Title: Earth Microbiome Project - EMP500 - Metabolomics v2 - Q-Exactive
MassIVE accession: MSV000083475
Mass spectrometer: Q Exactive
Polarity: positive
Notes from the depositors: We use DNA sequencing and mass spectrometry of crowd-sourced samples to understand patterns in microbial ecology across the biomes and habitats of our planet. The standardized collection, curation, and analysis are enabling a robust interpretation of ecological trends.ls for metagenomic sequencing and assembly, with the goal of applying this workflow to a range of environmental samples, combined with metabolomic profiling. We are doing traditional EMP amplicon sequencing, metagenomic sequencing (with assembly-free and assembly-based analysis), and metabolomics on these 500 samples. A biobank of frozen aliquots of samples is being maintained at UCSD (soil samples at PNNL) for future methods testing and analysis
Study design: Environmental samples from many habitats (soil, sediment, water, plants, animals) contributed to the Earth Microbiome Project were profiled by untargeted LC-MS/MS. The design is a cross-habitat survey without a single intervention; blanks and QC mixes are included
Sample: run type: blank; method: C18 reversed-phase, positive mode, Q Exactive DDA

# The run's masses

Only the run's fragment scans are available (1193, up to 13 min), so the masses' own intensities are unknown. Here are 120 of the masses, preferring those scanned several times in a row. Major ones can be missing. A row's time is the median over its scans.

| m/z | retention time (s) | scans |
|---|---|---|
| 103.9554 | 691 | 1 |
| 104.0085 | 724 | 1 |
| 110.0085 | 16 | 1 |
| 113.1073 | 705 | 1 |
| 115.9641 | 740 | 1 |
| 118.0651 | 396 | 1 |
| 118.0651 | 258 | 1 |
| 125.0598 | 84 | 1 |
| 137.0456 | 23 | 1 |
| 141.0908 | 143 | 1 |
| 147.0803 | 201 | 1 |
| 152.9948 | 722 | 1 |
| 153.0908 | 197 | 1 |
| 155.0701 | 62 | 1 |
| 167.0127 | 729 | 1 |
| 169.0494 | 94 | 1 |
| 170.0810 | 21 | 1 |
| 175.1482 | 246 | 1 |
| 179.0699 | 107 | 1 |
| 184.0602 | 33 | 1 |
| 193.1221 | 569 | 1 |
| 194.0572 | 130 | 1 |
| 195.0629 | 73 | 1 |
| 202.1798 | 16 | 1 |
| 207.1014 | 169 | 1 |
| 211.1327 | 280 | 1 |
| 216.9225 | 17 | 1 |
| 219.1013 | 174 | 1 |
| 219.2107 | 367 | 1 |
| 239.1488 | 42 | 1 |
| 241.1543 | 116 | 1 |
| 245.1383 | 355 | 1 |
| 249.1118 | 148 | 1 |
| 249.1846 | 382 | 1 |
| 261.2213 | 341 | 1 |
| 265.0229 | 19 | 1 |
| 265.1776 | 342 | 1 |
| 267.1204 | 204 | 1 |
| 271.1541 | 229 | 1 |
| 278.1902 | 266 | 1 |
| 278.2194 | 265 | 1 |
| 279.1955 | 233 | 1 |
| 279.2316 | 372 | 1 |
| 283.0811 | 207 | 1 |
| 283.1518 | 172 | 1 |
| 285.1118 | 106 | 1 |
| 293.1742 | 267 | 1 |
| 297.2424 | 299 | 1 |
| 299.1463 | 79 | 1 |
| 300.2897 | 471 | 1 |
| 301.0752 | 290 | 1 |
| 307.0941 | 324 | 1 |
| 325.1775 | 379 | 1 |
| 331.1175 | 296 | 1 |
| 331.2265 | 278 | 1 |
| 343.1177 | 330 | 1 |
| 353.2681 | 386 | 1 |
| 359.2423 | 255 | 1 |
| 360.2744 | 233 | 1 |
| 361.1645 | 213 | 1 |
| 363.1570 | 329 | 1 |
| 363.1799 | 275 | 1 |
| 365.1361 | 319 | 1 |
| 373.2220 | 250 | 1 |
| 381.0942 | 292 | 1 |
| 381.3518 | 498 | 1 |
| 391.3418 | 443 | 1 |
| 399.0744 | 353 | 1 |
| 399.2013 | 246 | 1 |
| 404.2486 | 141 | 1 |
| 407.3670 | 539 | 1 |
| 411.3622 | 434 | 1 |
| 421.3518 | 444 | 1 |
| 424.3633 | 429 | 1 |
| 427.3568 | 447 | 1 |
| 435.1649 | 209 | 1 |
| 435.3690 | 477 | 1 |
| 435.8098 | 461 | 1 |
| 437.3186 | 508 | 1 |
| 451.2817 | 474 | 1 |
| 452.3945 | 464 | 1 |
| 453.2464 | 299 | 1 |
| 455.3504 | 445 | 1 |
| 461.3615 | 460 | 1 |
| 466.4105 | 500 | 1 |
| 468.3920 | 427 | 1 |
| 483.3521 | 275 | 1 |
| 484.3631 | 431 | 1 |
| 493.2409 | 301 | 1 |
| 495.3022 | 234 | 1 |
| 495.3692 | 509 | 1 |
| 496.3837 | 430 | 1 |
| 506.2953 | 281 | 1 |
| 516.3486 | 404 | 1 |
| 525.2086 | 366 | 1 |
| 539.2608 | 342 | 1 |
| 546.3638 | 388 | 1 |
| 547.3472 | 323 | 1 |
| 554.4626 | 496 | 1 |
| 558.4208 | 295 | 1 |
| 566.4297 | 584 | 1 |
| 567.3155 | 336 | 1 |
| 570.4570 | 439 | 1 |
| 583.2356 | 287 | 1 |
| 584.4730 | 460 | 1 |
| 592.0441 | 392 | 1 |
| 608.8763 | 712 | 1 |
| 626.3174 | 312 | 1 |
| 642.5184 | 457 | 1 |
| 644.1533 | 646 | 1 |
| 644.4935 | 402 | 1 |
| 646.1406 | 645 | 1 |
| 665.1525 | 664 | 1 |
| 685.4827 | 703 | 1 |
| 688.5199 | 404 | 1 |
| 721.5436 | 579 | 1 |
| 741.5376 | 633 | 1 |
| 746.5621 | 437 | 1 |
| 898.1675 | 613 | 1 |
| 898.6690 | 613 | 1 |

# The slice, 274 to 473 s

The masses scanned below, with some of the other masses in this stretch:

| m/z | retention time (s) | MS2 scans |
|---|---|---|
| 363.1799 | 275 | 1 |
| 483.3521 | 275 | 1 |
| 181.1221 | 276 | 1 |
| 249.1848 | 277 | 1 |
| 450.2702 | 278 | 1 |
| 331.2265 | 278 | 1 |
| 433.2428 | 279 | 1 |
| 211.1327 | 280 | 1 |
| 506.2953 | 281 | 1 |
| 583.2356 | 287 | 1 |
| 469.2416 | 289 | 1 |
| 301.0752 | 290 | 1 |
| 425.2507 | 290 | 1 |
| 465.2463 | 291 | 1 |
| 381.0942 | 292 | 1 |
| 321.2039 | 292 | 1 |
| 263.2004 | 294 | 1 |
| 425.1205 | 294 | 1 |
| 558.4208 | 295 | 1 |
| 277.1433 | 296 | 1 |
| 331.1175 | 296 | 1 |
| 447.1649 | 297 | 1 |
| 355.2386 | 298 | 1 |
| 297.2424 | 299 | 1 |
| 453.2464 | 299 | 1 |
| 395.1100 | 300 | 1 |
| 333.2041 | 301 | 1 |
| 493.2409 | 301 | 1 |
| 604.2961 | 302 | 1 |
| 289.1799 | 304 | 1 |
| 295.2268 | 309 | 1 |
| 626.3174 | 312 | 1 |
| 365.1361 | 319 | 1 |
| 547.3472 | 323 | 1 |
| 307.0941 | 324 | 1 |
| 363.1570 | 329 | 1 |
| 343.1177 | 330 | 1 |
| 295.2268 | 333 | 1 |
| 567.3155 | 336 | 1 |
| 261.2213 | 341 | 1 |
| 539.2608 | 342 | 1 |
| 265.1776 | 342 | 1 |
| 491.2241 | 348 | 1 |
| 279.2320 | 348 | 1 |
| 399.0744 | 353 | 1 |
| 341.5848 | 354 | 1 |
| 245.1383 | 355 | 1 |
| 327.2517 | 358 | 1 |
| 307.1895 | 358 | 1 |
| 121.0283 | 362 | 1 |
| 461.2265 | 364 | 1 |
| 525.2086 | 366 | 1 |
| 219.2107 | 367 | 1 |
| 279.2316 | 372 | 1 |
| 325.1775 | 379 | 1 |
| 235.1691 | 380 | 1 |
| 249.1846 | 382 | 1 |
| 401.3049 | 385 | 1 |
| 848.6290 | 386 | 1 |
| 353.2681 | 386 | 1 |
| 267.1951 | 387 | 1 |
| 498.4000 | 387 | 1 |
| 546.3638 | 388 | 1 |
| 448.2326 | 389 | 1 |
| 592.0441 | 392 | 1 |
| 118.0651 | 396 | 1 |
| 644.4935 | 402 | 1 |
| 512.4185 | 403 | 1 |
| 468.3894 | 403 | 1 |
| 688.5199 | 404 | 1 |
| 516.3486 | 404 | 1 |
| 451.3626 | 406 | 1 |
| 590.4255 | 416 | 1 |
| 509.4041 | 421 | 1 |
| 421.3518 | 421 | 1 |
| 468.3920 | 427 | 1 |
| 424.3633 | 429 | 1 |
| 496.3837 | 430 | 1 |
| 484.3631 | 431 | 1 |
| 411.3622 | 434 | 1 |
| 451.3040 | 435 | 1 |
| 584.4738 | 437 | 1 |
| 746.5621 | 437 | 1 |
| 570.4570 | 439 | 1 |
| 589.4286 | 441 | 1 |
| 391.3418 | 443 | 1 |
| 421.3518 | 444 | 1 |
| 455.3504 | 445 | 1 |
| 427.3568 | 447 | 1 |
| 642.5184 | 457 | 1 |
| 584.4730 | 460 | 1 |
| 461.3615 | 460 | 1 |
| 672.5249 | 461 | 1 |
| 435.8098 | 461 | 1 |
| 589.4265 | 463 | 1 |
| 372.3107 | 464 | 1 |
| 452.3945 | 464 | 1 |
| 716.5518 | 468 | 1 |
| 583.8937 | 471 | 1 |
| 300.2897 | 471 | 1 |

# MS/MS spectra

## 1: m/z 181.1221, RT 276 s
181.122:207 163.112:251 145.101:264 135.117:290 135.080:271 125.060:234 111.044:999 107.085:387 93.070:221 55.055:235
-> The ion is C11H17O2+.
Fragment ions:
  181.122 precursor
  163.112 C11H15O+ (H2O lost)
  145.101 C11H13+ (2 H2O lost)
  135.117 C10H15+ (CH2O2 lost)
  135.080 C9H11O+ (C2H6O lost)
  125.060 C7H9O2+ (C4H8 lost)
  111.044 C6H7O2+ (C5H10 lost)
  107.085 C8H11+ (C3H6O2 lost)
  93.070 C7H9+ (C4H8O2 lost)
  55.055 C4H7+

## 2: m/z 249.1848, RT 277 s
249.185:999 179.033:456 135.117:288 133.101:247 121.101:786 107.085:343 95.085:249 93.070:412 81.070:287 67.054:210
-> The ion is C16H25O2+.
Fragment ions:
  249.185 precursor
  135.117 C10H15+
  133.101 C10H13+
  121.101 C9H13+
  107.085 C8H11+
  95.085 C7H11+
  93.070 C7H9+
  81.070 C6H9+
  67.054 C5H7+

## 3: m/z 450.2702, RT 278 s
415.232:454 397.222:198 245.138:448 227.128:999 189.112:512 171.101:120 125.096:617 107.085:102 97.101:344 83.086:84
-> Ion formula probably C21H40NO9+.
Fragment ions:
  415.232 C21H35O8+ (H2O + NH3 lost)
  397.222 C21H33O7+ (2 H2O + NH3 lost)
  245.138 C12H21O5+
  227.128 C12H19O4+
  189.112 C9H17O4+
  171.101 C9H15O3+
  125.096 C8H13O+
  107.085 C8H11+
  97.101 C7H13+
  83.086 C6H11+

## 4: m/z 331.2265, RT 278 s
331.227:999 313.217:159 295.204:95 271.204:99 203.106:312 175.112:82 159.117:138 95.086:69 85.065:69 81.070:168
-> The ion is C21H31O3+.
Fragment ions:
  331.227 precursor
  313.217 C21H29O2+ (H2O lost)
  203.106 C13H15O2+
  175.112 C12H15O+
  159.117 C12H15+
  95.086 C7H11+
  85.065 C5H9O+
  81.070 C6H9+

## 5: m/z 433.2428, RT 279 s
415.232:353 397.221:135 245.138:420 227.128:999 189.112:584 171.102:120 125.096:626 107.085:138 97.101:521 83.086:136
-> Ion formula probably C21H37O9+.
Fragment ions:
  415.232 C21H35O8+ (H2O lost)
  397.221 C21H33O7+ (2 H2O lost)
  245.138 C12H21O5+
  227.128 C12H19O4+
  189.112 C9H17O4+
  171.102 C9H15O3+
  125.096 C8H13O+
  107.085 C8H11+
  97.101 C7H13+
  83.086 C6H11+

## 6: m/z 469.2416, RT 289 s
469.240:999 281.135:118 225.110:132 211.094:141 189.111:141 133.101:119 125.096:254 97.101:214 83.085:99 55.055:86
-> Ion formula probably C22H38NaO9+.
Fragment ions:
  469.240 precursor
  281.135 C13H22NaO5+
  225.110 C10H18NaO4+
  211.094 C9H16NaO4+
  189.111 C9H17O4+
  133.101 C10H13+
  125.096 C8H13O+
  97.101 C7H13+
  83.085 C6H11+
  55.055 C4H7+

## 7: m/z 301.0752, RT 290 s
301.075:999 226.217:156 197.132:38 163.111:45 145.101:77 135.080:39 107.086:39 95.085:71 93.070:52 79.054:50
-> Ion formula probably C18H15NaOP+. This ion alone may not settle the call.

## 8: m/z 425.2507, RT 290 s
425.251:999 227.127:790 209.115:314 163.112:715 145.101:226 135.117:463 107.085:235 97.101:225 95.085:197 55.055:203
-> Likely formula C23H36O7 ([M+H]+, ion C23H37O7+).
Fragment ions:
  425.251 precursor
  227.127 C12H19O4+
  163.112 C11H15O+
  145.101 C11H13+
  135.117 C10H15+
  107.085 C8H11+
  97.101 C7H13+
  95.085 C7H11+
  55.055 C4H7+

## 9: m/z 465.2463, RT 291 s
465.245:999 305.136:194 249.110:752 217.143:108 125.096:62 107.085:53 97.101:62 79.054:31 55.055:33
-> Likely formula C23H38O8 ([M+Na]+, ion C23H38NaO8+). A better scan would help confirm this.
Fragment ions:
  465.245 precursor
  305.136 C15H22NaO5+
  249.110 C12H18NaO4+
  217.143 C11H21O4+
  125.096 C8H13O+
  107.085 C8H11+
  97.101 C7H13+
  79.054 C6H7+
  55.055 C4H7+

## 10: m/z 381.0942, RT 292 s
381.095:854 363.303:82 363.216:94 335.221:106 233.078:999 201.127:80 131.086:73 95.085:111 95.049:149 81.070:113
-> Ion formula probably C19H18NaO7+.
Fragment ions:
  381.095 precursor
  233.078 C11H14NaO4+
  131.086 C10H11+
  95.085 C7H11+
  95.049 C6H7O+
  81.070 C6H9+

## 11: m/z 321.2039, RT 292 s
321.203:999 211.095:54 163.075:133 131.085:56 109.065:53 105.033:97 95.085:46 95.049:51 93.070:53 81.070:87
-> Ion formula probably C17H30NaO4+. This ion alone may not settle the call.
Fragment ions:
  321.203 precursor
  211.095 C9H16NaO4+
  163.075 C10H11O2+
  131.085 C10H11+
  109.065 C7H9O+
  105.033 C7H5O+
  95.085 C7H11+
  95.049 C6H7O+
  93.070 C7H9+
  81.070 C6H9+

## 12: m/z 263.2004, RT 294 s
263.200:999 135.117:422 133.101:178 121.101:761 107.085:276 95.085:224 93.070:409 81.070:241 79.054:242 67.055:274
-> Tentatively the lipid FA 17:3;O (C17H28O3, [M+H-H2O]+).
Fragment ions:
  263.200 precursor
  135.117 C10H15+
  133.101 C10H13+
  121.101 C9H13+
  107.085 C8H11+
  95.085 C7H11+
  93.070 C7H9+
  81.070 C6H9+
  79.054 C6H7+
  67.055 C5H7+

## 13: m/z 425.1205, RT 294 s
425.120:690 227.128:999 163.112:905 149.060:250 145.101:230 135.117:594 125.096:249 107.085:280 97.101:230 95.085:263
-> Formula candidates: C16H26O11P+ 0.65; C21H22NaO8+ 0.29. If C16H26O11P+: peaks explained: 227.128 C12H19O4+, 163.112 C11H15O+, 149.060 C9H9O2+, 145.101 C11H13+, 135.117 C10H15+, 125.096 C8H13O+, 107.085 C8H11+, 97.101 C7H13+, 95.085 C7H11+.

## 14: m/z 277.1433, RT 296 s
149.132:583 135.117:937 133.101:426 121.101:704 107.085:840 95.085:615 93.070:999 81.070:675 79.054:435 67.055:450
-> Ion formula probably C16H21O4+.
Fragment ions:
  149.132 C11H17+
  135.117 C10H15+
  133.101 C10H13+
  121.101 C9H13+
  107.085 C8H11+
  95.085 C7H11+
  93.070 C7H9+
  81.070 C6H9+
  79.054 C6H7+
  67.055 C5H7+

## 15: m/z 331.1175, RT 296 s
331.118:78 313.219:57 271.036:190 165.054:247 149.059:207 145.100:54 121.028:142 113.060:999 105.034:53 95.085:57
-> Likely formula C18H18O6 ([M+H]+, ion C18H19O6+). A better scan would help confirm this.
Fragment ions:
  331.118 precursor
  165.054 C9H9O3+
  149.059 C9H9O2+
  145.100 C11H13+
  121.028 C7H5O2+
  113.060 C6H9O2+
  105.034 C7H5O+
  95.085 C7H11+
Chance of each structure for C18H18O6 [M+H]+:
  (4-methoxycarbonylphenyl)methyl 3,4-dimethoxybenzoate, COC(=O)c1ccc(COC(=O)c2ccc(OC)c(OC)c2)cc1: 10%
  methyl 4-(4-ethoxybenzoyl)oxy-3-methoxybenzoate, CCOc1ccc(C(=O)Oc2ccc(C(=O)OC)cc2OC)cc1: 6%
  (3-acetyloxyphenyl)methyl 2,6-dimethoxybenzoate, COc1cccc(OC)c1C(=O)OCc1cccc(OC(C)=O)c1: 3%
  none of these: 81%

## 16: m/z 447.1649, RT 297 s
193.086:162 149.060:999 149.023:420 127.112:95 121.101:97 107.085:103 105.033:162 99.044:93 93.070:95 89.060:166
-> Ion formula probably C23H27O9+.
Fragment ions:
  193.086 C11H13O3+
  149.060 C9H9O2+
  149.023 C8H5O3+
  127.112 C8H15O+
  121.101 C9H13+
  107.085 C8H11+
  105.033 C7H5O+
  99.044 C5H7O2+
  93.070 C7H9+
  89.060 C4H9O2+
Chance of each structure for C23H26O9 [M+H]+:
  O=C(OCCOCCOC(=O)c1ccccc1C(=O)OCCOCCO)c1ccccc1 (in silico): 9%
  O=C(OCCOCCOCCOCCOC(=O)c1ccccc1C(=O)O)c1ccccc1 (in silico): 3%
  none of these: 88%

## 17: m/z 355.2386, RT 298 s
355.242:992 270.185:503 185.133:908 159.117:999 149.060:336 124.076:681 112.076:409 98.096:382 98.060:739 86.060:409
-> Ion formula probably C22H31N2O2+. A better scan would help confirm this.
Fragment ions:
  270.185 C18H24NO+ (C4H7NO lost)
  185.133 C14H17+
  159.117 C12H15+
  149.060 C9H9O2+
  124.076 C7H10NO+
  112.076 C6H10NO+
  98.096 C6H12N+
  98.060 C5H8NO+
  86.060 C4H8NO+

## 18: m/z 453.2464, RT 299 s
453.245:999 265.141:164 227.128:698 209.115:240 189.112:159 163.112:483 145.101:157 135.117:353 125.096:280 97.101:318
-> The ion at 227.128 would be the monomer if this is a proton-bound dimer. Low-mass fragments fit 163.112 C11H15O+, 145.101 C11H13+, 135.117 C10H15+, 125.096 C8H13O+, 97.101 C7H13+.

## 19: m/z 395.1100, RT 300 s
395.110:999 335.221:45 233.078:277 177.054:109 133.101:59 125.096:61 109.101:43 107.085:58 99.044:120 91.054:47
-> Likely COc1cc(C(=O)C2(C)OC2(C)C(=O)c2ccc(O)c(OC)c2)ccc1O or a close isomer (C20H20O7, [M+Na]+).
Fragment ions:
  395.110 precursor
  233.078 C11H14NaO4+
  177.054 C10H9O3+
  133.101 C10H13+
  125.096 C8H13O+
  109.101 C8H13+
  107.085 C8H11+
  99.044 C5H7O2+
  91.054 C7H7+
Chance of each structure for C20H20O7 [M+Na]+:
  COc1cc(C(=O)C2(C)OC2(C)C(=O)c2ccc(O)c(OC)c2)ccc1O: 19%
  none of these: 81%

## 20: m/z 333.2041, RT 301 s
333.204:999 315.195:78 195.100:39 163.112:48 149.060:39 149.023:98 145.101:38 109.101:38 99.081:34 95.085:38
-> Ion formula probably C18H30NaO4+. This spectrum alone may not be enough to confirm it.
Fragment ions:
  333.204 precursor
  195.100 C9H16NaO3+
  163.112 C11H15O+
  149.060 C9H9O2+
  145.101 C11H13+
  109.101 C8H13+
  99.081 C6H11O+
  95.085 C7H11+

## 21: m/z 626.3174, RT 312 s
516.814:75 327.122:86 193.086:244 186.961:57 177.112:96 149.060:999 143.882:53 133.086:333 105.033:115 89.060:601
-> Likely formula C31H44O12 ([M+NH4]+, ion C31H48NO12+). Likely class: Benzene and substituted derivatives.
Fragment ions:
  327.122 C19H19O5+
  193.086 C11H13O3+
  177.112 C8H17O4+
  149.060 C9H9O2+
  133.086 C6H13O3+
  105.033 C7H5O+
  89.060 C4H9O2+

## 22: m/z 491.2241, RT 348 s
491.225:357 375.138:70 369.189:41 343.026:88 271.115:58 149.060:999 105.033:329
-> Likely formula C24H36O9 ([M+Na]+, ion C24H36NaO9+).
Fragment ions:
  491.225 precursor
  369.189 C17H30NaO7+
  271.115 C11H20NaO6+
  149.060 C9H9O2+
  105.033 C7H5O+

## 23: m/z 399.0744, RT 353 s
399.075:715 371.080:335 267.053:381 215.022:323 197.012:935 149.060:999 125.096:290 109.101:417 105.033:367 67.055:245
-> Ion C17H19O9S+; neutral C17H18O9S, RDBE 9; structure open.
Fragment ions:
  399.075 precursor
  371.080 C16H19O8S+ (CO lost)
  267.053 C9H15O7S+
  215.022 C5H11O7S+
  197.012 C5H9O6S+
  149.060 C9H9O2+
  125.096 C8H13O+
  109.101 C8H13+
  105.033 C7H5O+
  67.055 C5H7+

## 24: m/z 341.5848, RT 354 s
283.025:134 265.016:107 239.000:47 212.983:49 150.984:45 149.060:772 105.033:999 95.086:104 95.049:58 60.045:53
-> Low-mass fragments fit 95.086 C7H11+, 95.049 C6H7O+, 60.045 C2H6NO+.

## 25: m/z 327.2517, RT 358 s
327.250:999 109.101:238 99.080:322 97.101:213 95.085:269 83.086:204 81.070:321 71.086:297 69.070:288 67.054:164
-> Level 3: related to FA 18:1, with +CO2 (+43.9898 Da). So [M+H]+ of C19H34O4. The link is tentative.
Fragment ions:
  327.250 precursor
  109.101 C8H13+
  99.080 C6H11O+
  97.101 C7H13+
  95.085 C7H11+
  83.086 C6H11+
  81.070 C6H9+
  71.086 C5H11+
  69.070 C5H9+
  67.054 C5H7+

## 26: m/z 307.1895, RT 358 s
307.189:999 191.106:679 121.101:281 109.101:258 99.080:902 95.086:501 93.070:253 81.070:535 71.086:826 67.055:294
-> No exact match. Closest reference: FA 18:3;O2 ([M+H-H2O]+ 293.2111), shifted by +13.9793 (+O -H2). Ion formula C18H27O4+. The scaffold is a hypothesis.
Fragment ions:
  307.189 precursor
  191.106 C12H15O2+
  121.101 C9H13+
  109.101 C8H13+
  99.080 C6H11O+
  95.086 C7H11+
  93.070 C7H9+
  81.070 C6H9+
  71.086 C5H11+
  67.055 C5H7+

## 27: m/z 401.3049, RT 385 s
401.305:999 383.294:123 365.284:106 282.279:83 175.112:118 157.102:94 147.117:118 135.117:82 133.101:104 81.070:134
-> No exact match. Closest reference: 9-acetyl-17-hydroxy-10,14-dimethyl-20-oxahexacyclo[11.9.0.0<2,10>.0<4,9>.0<14, 19>.0<19,21>]docosane, CC(=O)C12CCCCC1CC1C3CC4OC45CC(O)CCC5(C)C3CCC12C ([M+H]+ 387.2894), shifted by +14.0157 (+CH2). Formula C26H40O3, [M+H]+. The formula is firmer than the structure.
Fragment ions:
  401.305 precursor
  383.294 C26H39O2+ (H2O lost)
  365.284 C26H37O+ (2 H2O lost)
  175.112 C12H15O+
  157.102 C12H13+
  147.117 C11H15+
  135.117 C10H15+
  133.101 C10H13+
  81.070 C6H9+

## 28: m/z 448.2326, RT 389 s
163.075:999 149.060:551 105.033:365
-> Ion formula probably C24H34NO7+.
Fragment ions:
  163.075 C10H11O2+
  149.060 C9H9O2+
  105.033 C7H5O+

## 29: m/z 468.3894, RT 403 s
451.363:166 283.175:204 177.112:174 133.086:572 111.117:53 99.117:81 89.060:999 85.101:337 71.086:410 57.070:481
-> [M+NH4]+ of C24H50O7; a weak lead is Hexaethylene glycol monododecyl ether, CCCCCCCCCCCCOCCOCCOCCOCCOCCOCCO or something close to it.
Fragment ions:
  451.363 C24H51O7+ (NH3 lost)
  283.175 C12H27O7+
  111.117 C8H15+
  99.117 C7H15+
  85.101 C6H13+
  71.086 C5H11+
  57.070 C4H9+

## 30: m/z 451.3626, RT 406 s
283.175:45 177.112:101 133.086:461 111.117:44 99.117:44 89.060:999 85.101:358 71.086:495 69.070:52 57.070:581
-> Comes out with scan 29, and the two masses fit one molecule, C24H50O7, as [M+NH4]+ there and [M+H]+ here. The ion is then C24H51O7+.
Fragment ions:
  283.175 C12H27O7+
  111.117 C8H15+
  99.117 C7H15+
  85.101 C6H13+
  71.086 C5H11+
  69.070 C5H9+
  57.070 C4H9+

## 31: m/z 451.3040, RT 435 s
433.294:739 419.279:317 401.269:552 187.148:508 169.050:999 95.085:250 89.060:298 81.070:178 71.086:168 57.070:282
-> Ion formula probably C26H43O6+.
Fragment ions:
  433.294 C26H41O5+ (H2O lost)
  419.279 C25H39O5+ (CH4O lost)
  401.269 C25H37O4+
  187.148 C14H19+
  169.050 C8H9O4+
  95.085 C7H11+
  81.070 C6H9+
  71.086 C5H11+
  57.070 C4H9+

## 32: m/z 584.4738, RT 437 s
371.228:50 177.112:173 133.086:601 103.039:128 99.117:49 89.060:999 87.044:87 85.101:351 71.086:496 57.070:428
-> [M+NH4]+ of C30H62O9; a weak lead is CCCCCCCCCCCCCCOCCOCCOCCOCCOCCOCCOCCOCCO or something close to it.
Fragment ions:
  371.228 C16H35O9+
  177.112 C8H17O4+
  133.086 C6H13O3+
  103.039 C4H7O3+
  99.117 C7H15+
  89.060 C4H9O2+
  87.044 C4H7O2+
  85.101 C6H13+
  71.086 C5H11+
  57.070 C4H9+

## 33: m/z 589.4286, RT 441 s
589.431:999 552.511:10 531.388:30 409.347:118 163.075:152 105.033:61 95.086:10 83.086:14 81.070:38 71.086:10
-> Appears at about the same time as scan 32, and the two masses fit one molecule, C30H62O9, as [M+NH4]+ there and [M+Na]+ here. The ion is then C30H62NaO9+.
Fragment ions:
  589.431 precursor
  163.075 C10H11O2+
  105.033 C7H5O+
  95.086 C7H11+
  83.086 C6H11+
  81.070 C6H9+
  71.086 C5H11+

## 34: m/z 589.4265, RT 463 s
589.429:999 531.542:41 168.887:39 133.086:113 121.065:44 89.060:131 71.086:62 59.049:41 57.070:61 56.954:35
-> Ion formula probably C30H62NaO9+. This ion alone may not settle the call.
Fragment ions:
  589.429 precursor
  133.086 C6H13O3+
  121.065 C8H9O+
  89.060 C4H9O2+
  71.086 C5H11+
  59.049 C3H7O+
  57.070 C4H9+

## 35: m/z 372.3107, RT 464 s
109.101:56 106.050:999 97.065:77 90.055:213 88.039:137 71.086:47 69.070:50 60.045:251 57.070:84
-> Formula C21H41NO4, ion [M+H]+. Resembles Ser-C18:0 (C(=O)(O)C(CO)NC(=O)CCCCCCCCCCCCCCCCC) but not peak for peak; possibly an isomer. Chain isomers are possible.
Fragment ions:
  109.101 C8H13+
  106.050 C3H8NO3+
  88.039 C3H6NO2+
  71.086 C5H11+
  60.045 C2H6NO+
  57.070 C4H9+

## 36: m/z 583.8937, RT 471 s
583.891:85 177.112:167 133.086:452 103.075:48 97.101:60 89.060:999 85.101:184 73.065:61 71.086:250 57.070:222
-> Low-mass fragments fit 133.086 C6H13O3+, 97.101 C7H13+, 89.060 C4H9O2+, 85.101 C6H13+, 73.065 C4H9O+, 71.086 C5H11+, 57.070 C4H9+. Possible markers: 133.086 (polyethylene glycol unit), 89.060 (polyethylene glycol unit).

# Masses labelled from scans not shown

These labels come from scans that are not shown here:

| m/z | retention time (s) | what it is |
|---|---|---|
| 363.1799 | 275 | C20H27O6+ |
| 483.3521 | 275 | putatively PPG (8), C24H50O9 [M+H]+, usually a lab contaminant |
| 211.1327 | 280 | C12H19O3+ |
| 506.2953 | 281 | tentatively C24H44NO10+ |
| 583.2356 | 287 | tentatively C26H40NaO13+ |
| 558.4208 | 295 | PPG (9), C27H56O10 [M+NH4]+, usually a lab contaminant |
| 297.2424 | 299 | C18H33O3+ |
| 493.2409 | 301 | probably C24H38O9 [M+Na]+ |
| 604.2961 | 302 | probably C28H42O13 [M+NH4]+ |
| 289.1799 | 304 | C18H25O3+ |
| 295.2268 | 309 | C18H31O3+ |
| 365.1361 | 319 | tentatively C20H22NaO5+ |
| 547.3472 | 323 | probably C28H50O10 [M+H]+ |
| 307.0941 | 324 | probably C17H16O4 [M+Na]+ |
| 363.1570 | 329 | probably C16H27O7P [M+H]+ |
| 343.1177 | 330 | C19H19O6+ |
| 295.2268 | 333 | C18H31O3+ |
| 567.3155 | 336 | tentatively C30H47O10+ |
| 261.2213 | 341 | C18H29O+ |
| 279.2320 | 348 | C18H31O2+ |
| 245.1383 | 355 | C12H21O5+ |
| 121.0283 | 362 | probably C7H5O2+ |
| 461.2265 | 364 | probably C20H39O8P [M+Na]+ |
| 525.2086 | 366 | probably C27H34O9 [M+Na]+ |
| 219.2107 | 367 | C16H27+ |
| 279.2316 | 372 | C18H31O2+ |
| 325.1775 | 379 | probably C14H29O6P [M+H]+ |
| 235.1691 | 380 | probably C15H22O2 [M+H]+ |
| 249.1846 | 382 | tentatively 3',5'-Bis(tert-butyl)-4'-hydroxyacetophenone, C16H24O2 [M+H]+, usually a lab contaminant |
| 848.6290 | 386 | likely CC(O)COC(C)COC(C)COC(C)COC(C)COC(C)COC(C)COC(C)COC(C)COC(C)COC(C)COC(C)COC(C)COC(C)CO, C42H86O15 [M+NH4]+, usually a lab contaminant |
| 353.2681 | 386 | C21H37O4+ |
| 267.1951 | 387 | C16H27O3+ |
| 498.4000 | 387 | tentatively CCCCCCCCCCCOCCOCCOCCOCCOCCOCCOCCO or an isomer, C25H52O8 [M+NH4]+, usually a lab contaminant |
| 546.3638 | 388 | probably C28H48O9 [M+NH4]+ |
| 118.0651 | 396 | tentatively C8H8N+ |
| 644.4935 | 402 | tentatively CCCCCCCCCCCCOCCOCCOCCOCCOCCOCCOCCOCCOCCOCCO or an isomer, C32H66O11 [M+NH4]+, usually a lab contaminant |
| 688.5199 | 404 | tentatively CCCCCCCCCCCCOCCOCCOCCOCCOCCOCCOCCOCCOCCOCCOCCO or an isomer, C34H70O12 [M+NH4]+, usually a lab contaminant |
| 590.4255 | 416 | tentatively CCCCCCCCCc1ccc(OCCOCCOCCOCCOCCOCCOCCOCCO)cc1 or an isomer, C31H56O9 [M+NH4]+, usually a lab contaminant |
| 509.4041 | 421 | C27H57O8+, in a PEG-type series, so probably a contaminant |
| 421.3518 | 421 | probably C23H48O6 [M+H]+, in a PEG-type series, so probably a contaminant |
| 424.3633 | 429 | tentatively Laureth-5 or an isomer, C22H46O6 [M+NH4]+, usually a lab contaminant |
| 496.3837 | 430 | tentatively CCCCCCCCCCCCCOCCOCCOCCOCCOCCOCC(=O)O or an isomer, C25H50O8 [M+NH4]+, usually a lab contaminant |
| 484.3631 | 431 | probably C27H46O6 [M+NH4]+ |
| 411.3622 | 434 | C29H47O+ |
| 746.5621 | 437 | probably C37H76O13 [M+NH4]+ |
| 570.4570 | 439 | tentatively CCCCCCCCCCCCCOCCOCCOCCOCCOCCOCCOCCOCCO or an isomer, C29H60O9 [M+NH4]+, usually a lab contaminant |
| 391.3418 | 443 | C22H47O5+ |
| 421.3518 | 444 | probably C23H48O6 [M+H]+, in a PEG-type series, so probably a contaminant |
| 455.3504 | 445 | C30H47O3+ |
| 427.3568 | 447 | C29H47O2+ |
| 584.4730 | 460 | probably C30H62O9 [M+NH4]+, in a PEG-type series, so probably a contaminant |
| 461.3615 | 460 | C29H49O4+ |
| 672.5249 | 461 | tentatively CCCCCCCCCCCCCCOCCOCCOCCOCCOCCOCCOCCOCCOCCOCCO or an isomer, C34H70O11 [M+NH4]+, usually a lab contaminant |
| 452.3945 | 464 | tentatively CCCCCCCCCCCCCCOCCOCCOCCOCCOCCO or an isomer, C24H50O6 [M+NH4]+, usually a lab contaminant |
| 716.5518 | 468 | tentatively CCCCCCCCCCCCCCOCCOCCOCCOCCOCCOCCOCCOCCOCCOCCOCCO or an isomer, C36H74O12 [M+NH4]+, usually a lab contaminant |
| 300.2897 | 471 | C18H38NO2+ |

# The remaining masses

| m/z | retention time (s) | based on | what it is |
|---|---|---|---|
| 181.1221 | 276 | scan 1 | C11H17O2+ |
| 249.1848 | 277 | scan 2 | C16H25O2+ |
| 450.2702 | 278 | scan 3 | tentatively C21H40NO9+ |
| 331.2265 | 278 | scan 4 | C21H31O3+ |
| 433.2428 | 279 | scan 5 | tentatively C21H37O9+ |
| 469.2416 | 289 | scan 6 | tentatively C22H38NaO9+ |
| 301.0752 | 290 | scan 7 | tentatively C18H15NaOP+ |
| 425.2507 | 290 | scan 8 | probably C23H36O7 [M+H]+ |
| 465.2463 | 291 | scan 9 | probably C23H38O8 [M+Na]+ |
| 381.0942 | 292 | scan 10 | tentatively C19H18NaO7+ |
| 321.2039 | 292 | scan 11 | tentatively C17H30NaO4+ |
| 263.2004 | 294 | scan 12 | tentatively FA 17:3;O, C17H28O3 [M+H-H2O]+ |
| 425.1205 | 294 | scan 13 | no label |
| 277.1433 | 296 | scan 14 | tentatively C16H21O4+ |
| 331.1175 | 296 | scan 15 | probably C18H18O6 [M+H]+ |
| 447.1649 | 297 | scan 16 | tentatively C23H27O9+ |
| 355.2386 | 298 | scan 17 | tentatively C22H31N2O2+ |
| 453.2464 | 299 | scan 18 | no label |
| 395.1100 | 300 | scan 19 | likely COc1cc(C(=O)C2(C)OC2(C)C(=O)c2ccc(O)c(OC)c2)ccc1O or an isomer, C20H20O7 [M+Na]+ |
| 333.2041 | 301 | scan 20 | tentatively C18H30NaO4+ |
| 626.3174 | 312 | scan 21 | probably C31H44O12 [M+NH4]+ |
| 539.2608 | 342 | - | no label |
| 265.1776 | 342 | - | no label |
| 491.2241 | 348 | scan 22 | probably C24H36O9 [M+Na]+ |
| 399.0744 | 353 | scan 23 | C17H19O9S+ |
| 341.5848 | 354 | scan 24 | no label |
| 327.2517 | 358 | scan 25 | probably C19H34O4 [M+H]+ |
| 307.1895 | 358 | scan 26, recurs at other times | C18H27O4+ (perhaps background, or a peak's tail) |
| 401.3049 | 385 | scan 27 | probably C26H40O3 [M+H]+ |
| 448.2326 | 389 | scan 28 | tentatively C24H34NO7+ |
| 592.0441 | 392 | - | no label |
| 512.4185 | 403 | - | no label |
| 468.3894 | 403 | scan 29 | tentatively Hexaethylene glycol monododecyl ether or an isomer, C24H50O7 [M+NH4]+, usually a lab contaminant |
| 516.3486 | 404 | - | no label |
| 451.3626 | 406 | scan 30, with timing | probably [M+H]+ of the molecule that gives 468.3894 (tentatively Hexaethylene glycol monododecyl ether or an isomer), usually a lab contaminant |
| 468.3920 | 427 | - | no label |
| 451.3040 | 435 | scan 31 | tentatively C26H43O6+ |
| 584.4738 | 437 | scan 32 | tentatively CCCCCCCCCCCCCCOCCOCCOCCOCCOCCOCCOCCOCCO or an isomer, C30H62O9 [M+NH4]+, usually a lab contaminant |
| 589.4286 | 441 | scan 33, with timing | probably [M+Na]+ of the molecule that gives 584.4738 (tentatively CCCCCCCCCCCCCCOCCOCCOCCOCCOCCOCCOCCOCCO or an isomer), usually a lab contaminant |
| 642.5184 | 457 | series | probably an ethoxylated polymer, one of a series with steps of C2H4O |
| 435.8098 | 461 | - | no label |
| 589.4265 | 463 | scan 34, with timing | probably [M+Na]+ of the molecule that gives 584.4730 (C30H62O9), in a PEG-type series, so probably a contaminant |
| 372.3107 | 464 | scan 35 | tentatively Ser-C18:0 or an isomer, C21H41NO4 [M+H]+ |
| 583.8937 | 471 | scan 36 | no label |

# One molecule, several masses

- At 403 s, 2 masses probably come from one molecule, tentatively Hexaethylene glycol monododecyl ether or an isomer (C24H50O7), usually a lab contaminant: 468.3894 [M+NH4]+ and 451.3626 [M+H]+.
- At 437 s, 2 masses probably come from one molecule, tentatively CCCCCCCCCCCCCCOCCOCCOCCOCCOCCOCCOCCOCCO or an isomer (C30H62O9), usually a lab contaminant: 584.4738 [M+NH4]+ and 589.4286 [M+Na]+.
- At 460 s, 2 masses probably come from one molecule, C30H62O9, in a PEG-type series, so probably a contaminant: 584.4730 [M+NH4]+ and 589.4265 [M+Na]+.